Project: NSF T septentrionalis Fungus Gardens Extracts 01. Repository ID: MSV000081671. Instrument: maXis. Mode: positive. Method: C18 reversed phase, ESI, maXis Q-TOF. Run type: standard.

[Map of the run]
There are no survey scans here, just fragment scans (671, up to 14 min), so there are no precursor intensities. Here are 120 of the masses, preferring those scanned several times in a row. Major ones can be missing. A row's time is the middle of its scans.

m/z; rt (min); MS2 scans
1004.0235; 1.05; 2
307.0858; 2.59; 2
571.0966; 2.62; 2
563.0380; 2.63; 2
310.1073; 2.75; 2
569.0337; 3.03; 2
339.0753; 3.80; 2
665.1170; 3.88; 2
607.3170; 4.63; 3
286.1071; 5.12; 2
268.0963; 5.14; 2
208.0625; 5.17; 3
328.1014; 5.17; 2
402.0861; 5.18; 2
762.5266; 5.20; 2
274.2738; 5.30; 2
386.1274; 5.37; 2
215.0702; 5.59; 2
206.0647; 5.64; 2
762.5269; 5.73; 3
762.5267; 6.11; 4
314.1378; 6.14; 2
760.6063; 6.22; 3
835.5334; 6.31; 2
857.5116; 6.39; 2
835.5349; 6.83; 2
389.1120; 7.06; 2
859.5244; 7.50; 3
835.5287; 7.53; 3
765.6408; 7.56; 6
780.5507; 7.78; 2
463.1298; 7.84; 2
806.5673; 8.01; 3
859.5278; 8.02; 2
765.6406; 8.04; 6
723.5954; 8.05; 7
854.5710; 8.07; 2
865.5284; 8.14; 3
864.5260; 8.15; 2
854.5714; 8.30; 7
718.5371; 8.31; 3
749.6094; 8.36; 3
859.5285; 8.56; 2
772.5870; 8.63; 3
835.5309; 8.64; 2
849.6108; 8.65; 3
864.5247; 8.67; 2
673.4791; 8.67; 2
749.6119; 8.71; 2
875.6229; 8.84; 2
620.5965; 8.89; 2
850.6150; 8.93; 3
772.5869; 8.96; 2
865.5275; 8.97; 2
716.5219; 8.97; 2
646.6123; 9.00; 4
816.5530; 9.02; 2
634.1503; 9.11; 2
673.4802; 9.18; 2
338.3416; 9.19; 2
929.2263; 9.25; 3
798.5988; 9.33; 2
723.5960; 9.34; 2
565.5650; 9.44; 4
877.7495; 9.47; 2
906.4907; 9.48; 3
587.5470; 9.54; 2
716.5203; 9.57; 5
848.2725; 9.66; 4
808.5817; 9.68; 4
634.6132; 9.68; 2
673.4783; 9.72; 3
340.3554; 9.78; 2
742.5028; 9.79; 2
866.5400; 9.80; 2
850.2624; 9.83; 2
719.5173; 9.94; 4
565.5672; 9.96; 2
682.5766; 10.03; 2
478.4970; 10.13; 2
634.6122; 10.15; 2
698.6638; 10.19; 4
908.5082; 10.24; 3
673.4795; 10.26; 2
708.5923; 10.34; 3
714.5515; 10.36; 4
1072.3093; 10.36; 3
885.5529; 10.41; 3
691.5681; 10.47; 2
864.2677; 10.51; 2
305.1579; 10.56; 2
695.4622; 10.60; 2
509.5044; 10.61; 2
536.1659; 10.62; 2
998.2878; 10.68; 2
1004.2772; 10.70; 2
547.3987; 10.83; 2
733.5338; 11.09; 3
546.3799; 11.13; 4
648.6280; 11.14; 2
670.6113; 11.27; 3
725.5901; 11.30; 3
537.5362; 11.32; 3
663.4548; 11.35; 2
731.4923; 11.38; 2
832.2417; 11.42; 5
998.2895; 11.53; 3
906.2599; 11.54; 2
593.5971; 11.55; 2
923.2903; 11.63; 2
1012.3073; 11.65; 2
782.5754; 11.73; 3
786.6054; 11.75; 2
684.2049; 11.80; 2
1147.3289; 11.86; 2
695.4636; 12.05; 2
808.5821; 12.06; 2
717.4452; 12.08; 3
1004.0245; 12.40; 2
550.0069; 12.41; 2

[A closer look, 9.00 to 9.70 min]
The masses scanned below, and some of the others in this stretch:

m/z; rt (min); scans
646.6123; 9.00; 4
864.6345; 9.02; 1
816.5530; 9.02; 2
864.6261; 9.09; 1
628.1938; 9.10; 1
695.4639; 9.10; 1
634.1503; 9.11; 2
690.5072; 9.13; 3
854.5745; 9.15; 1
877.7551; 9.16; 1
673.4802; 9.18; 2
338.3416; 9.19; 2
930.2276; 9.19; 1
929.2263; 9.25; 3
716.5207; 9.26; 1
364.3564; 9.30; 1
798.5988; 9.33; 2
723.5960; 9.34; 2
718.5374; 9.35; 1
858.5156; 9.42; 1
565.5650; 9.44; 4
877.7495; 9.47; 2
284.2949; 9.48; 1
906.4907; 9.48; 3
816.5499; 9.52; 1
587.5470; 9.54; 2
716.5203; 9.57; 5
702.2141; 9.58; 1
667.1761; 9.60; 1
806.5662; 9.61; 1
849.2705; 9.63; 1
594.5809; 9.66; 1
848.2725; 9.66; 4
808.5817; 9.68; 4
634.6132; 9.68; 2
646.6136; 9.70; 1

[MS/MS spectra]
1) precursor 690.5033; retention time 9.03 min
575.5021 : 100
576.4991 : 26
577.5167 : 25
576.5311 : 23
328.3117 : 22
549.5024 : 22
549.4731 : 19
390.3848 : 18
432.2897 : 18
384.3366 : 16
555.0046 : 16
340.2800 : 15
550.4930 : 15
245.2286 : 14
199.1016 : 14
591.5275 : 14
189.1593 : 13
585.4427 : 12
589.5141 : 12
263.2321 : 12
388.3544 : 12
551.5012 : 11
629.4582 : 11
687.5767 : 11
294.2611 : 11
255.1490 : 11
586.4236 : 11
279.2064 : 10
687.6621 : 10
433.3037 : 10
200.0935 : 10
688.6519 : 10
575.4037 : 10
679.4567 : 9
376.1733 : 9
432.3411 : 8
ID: Ion formula probably C37H73NO8P+. A better scan would help confirm this.

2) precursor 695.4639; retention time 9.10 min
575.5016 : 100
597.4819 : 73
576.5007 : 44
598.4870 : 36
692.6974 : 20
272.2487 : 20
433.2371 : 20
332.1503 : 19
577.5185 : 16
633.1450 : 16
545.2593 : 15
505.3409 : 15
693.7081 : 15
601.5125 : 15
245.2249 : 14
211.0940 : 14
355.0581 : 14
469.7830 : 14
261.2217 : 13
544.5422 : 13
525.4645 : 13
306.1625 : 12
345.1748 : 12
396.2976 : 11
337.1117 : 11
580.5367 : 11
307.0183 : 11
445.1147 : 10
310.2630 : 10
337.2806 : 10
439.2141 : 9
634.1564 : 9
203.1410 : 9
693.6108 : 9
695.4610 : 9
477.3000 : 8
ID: A weak lead: PA 34:2, C37H69O8P, [M+Na]+. Another ion of the same compound would help confirm this. (p = 0.64).
Peak assignments: 203.1410 C12H20NaO+; 211.0940 C9H16NaO4+; 261.2217 C18H29O+; 272.2487 C20H32+•; 306.1625 C21H22O2+•; 505.3409 C28H51NaO4P+; 575.5016 C35H68NaO4+; 597.4819 C37H66NaO4+ (loss of H3PO4); 695.4610 precursor

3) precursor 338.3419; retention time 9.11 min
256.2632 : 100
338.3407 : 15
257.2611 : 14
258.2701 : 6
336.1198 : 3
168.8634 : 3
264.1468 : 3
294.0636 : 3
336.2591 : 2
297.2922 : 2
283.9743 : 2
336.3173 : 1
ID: Composition C22H44NO+; not identified further. A better scan would help confirm this. (p = 0.97).
Peak assignments: 256.2632 C16H34NO+ (loss of C6H10); 338.3407 precursor
Ranked candidates for C22H43NO [M+H]+: N-cyclohexylhexadecanamide, CCCCCCCCCCCCCCCC(=O)NC1CCCCC1, p=0.34; none of these, p=0.66

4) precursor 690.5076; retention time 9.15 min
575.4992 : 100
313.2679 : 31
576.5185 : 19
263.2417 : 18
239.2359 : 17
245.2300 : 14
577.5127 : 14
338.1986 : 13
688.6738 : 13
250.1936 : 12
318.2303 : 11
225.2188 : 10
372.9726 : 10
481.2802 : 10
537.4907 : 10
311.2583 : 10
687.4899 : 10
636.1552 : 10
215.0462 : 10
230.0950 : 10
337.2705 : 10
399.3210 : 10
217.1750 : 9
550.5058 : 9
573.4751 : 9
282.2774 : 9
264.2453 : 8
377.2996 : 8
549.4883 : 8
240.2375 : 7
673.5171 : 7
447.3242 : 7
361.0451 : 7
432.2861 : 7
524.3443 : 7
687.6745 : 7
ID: Ion formula probably C37H73NO8P+.

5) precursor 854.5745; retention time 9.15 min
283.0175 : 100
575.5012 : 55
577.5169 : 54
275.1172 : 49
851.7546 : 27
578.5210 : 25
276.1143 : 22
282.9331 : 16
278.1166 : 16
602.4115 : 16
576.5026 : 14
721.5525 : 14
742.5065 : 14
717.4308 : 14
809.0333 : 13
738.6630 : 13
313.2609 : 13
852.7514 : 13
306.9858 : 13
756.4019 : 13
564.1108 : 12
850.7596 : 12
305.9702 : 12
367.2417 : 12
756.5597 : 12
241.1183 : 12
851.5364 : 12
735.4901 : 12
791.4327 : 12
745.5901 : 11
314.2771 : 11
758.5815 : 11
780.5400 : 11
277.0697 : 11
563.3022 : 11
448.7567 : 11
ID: Ion formula probably C43H85NO13P+.

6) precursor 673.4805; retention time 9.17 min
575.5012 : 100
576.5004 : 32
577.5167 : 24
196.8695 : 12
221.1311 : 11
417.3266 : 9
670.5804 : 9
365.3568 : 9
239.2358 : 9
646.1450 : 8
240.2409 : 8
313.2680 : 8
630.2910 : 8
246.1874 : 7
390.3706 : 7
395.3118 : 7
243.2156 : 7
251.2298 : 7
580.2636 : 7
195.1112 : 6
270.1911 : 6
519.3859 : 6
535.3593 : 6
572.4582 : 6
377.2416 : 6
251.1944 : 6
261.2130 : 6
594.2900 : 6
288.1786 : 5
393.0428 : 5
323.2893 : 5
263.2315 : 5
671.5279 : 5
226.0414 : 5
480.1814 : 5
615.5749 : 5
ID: Appears at about the same time as scan 2, and the two masses fit one molecule, C37H69O8P, as [M+Na]+ there and [M+H]+ here. The ion is then C37H70O8P+.
Peak assignments: 239.2358 C16H31O+; 575.5012 C37H67O4+ (loss of H3PO4); 577.5167 C37H69O4+ (loss of HO4P)

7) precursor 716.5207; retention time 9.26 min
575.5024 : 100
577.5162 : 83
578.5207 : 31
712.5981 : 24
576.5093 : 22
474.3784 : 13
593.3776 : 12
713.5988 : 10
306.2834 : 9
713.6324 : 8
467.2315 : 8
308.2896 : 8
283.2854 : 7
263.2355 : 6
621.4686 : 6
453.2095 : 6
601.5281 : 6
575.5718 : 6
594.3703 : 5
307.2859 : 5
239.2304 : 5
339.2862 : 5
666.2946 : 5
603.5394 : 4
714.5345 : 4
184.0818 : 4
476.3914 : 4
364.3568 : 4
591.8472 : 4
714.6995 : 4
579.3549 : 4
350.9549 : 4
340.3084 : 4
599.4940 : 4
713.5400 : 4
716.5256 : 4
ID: Fragments are those of a phosphatidylethanolamine. Mass fits PE 34:2, C39H74NO8P, as [M+H]+.
Peak assignments: 263.2355 C18H31O+; 575.5024 C37H67O4+; 576.5093 C33H71NO4P+; 577.5162 C37H69O4+; 716.5256 precursor

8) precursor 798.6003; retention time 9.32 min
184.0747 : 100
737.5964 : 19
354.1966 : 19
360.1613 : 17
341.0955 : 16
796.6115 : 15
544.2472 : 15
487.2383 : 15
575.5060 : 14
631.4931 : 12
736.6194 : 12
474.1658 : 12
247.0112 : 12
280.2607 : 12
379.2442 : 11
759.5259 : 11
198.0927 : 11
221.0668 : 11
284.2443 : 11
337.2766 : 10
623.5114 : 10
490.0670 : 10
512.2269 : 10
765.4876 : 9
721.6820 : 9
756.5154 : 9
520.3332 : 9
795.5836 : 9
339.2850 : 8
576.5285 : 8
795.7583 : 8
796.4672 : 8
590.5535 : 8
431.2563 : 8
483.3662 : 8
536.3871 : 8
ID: Ion formula probably C45H85NO8P+.

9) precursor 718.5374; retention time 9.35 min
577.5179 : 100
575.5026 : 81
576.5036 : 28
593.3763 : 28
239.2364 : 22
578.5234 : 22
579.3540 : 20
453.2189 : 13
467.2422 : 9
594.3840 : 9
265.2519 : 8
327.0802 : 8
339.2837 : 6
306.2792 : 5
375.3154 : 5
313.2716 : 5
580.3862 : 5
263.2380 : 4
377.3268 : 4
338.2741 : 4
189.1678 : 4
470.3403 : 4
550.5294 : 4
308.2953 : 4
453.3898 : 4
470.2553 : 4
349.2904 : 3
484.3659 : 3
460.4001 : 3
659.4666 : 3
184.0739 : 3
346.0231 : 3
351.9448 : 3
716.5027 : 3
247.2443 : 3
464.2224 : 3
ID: Lipid: PE 34:1 (C39H76NO8P, [M+H]+). Only the total of carbons and double bonds is known.
Peak assignments: 239.2364 C16H31O+; 265.2519 C18H33O+; 306.2792 C20H36NO+; 377.3268 C21H45O5+; 470.3403 C26H49NO4P+; 575.5026 C37H67O4+; 577.5179 C37H69O4+

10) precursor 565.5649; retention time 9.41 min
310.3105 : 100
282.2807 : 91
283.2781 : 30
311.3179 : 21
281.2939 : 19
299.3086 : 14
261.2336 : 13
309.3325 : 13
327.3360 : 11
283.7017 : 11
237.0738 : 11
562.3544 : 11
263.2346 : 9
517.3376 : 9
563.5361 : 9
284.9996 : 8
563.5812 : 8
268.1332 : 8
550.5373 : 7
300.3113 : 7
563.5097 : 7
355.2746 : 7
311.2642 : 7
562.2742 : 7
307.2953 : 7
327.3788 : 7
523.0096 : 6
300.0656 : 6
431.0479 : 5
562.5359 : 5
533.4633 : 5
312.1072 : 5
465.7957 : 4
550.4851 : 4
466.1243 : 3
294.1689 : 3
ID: Ion formula probably C36H73N2O2+.

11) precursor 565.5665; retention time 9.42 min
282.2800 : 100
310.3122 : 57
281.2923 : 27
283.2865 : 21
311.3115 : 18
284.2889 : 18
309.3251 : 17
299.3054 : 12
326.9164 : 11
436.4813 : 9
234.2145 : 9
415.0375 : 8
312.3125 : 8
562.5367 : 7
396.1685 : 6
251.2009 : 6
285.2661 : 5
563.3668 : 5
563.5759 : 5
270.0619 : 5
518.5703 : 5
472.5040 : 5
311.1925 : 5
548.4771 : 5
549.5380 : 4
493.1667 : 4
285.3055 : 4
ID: C36H73N2O2+; most likely C36H72N2O2 as [M+H]+. No structure assigned. (p = 0.93).
Peak assignments: 251.2009 C16H27O2+; 282.2800 C18H36NO+; 299.3054 C18H39N2O+; 309.3251 C20H41N2+
Ranked candidates for C36H72N2O2 [M+H]+: N-[2-(hexadecanoylamino)ethyl]octadecanamide, CCCCCCCCCCCCCCCCCC(=O)NCCNC(=O)CCCCCCCCCCCCCCC, p=0.61; none of these, p=0.39

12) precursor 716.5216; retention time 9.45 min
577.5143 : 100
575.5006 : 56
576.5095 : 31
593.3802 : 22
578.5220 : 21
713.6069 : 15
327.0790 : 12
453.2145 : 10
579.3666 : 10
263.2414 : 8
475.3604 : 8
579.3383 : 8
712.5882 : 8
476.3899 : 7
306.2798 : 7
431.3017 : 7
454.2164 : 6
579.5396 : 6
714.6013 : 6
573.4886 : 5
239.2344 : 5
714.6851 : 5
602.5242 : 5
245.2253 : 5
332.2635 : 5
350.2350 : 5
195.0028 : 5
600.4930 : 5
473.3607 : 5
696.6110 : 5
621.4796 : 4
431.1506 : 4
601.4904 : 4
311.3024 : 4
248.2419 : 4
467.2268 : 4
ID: [M+H]+ of PE 34:2, C39H74NO8P (rule-based lipid annotation).
Peak assignments: 245.2253 C18H29+; 306.2798 C20H36NO+; 573.4886 C37H65O4+; 575.5006 C37H67O4+; 576.5095 C33H71NO4P+; 602.5242 C35H73NO4P+

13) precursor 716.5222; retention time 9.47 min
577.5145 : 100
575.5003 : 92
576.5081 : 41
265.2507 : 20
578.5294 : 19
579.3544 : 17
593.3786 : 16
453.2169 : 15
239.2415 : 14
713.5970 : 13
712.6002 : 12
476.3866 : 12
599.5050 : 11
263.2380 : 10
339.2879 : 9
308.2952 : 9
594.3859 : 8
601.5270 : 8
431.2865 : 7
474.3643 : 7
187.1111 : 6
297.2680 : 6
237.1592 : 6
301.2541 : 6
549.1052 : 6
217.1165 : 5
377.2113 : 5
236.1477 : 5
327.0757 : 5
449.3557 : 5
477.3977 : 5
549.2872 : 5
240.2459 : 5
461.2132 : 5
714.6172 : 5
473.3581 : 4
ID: Level 3: PE 34:2 | C39H74NO8P | [M+H]+.
Peak assignments: 187.1111 C13H15O+; 308.2952 C20H38NO+; 339.2879 C21H39O3+; 377.2113 C25H29O3+; 476.3866 C26H55NO4P+; 575.5003 C37H67O4+; 576.5081 C37H68O4+•

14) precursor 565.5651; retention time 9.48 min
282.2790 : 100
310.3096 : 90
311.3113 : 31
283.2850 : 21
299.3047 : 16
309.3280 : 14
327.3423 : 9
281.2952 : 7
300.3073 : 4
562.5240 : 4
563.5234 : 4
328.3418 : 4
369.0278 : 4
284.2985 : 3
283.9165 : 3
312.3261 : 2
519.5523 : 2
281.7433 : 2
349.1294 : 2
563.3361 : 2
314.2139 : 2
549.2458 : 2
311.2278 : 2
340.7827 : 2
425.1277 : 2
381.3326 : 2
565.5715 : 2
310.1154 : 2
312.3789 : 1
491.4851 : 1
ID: [M+H]+ of C36H72N2O2; probably N-[2-(hexadecanoylamino)ethyl]octadecanamide, CCCCCCCCCCCCCCCCCC(=O)NCCNC(=O)CCCCCCCCCCCCCCC or a near isomer. (p = 0.74). Class: Fatty Acyls. A better scan would help confirm this.
Peak assignments: 281.2952 C18H37N2+; 282.2790 C18H36NO+; 299.3047 C18H39N2O+; 310.3096 C20H40NO+; 565.5715 precursor

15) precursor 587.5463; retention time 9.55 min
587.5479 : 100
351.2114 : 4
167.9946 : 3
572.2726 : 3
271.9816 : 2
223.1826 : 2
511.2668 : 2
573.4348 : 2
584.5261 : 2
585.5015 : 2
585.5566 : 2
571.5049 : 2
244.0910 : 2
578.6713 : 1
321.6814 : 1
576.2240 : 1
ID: Ion formula probably C36H72N2NaO2+. Another ion of the same compound would help confirm this.

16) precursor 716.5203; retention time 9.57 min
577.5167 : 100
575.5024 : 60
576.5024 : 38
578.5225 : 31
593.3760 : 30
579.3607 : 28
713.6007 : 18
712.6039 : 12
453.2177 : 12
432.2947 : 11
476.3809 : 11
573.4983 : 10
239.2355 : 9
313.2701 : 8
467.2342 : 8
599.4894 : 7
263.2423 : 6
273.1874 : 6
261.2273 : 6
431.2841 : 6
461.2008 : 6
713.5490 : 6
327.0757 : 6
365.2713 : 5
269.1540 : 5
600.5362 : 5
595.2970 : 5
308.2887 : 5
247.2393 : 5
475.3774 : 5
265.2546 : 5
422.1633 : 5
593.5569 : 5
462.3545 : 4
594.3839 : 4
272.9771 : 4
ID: Lipid: PE 34:2 (C39H74NO8P, [M+H]+).
Peak assignments: 269.1540 C18H21O2+; 475.3774 C30H51O4+; 573.4983 C34H70O4P+; 575.5024 C37H67O4+; 577.5167 C37H69O4+

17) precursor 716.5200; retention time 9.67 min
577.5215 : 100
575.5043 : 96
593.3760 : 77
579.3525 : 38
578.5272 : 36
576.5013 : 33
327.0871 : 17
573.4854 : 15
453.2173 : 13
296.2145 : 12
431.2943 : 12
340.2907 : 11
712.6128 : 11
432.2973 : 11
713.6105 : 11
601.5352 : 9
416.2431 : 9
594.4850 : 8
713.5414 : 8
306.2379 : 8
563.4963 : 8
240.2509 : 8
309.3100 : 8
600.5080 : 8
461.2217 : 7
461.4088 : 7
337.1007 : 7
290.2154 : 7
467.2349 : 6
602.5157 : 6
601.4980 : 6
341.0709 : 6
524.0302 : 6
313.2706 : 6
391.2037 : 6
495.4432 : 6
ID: Level 3: PE 34:2 | C39H74NO8P | [M+H]+.
Peak assignments: 573.4854 C37H65O4+; 575.5043 C37H67O4+; 594.4850 C32H69NO6P+; 600.5080 C35H71NO4P+; 602.5157 C38H68NO4+

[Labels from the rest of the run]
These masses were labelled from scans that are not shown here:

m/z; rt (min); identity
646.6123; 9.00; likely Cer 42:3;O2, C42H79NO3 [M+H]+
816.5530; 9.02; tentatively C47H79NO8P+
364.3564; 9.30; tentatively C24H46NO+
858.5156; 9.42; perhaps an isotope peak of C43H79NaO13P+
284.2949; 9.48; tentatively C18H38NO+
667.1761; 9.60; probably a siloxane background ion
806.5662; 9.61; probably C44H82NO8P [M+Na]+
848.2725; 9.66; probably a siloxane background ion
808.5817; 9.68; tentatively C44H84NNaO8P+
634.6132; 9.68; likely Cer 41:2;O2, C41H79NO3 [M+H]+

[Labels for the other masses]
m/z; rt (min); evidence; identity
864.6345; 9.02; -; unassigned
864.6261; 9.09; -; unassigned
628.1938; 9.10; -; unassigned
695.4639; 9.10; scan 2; tentatively PA 34:2, C37H69O8P [M+Na]+
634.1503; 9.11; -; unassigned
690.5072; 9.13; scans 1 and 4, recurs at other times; tentatively C37H73NO8P+ (perhaps background, or a peak's tail)
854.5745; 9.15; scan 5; tentatively C43H85NO13P+
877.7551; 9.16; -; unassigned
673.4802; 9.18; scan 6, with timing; probably [M+H]+ of the molecule that gives 695.4639 (tentatively PA 34:2)
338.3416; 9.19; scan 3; probably C22H44NO+
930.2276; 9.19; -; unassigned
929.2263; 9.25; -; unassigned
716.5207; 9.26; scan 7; PE 34:2, C39H74NO8P [M+H]+
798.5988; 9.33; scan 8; tentatively C45H85NO8P+
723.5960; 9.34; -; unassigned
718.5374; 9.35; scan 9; PE 34:1, C39H76NO8P [M+H]+
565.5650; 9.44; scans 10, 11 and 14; likely N-[2-(hexadecanoylamino)ethyl]octadecanamide or an isomer, C36H72N2O2 [M+H]+, usually a lab contaminant
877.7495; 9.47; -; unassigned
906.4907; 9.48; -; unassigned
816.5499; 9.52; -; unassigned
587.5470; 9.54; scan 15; tentatively C36H72N2NaO2+
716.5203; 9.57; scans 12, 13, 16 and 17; PE 34:2, C39H74NO8P [M+H]+
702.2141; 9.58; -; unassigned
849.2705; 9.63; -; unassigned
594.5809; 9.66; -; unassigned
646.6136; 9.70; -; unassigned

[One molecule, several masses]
- At 9.10 min, 2 masses probably come from one molecule, tentatively PA 34:2 (C37H69O8P): 695.4639 [M+Na]+ and 673.4802 [M+H]+.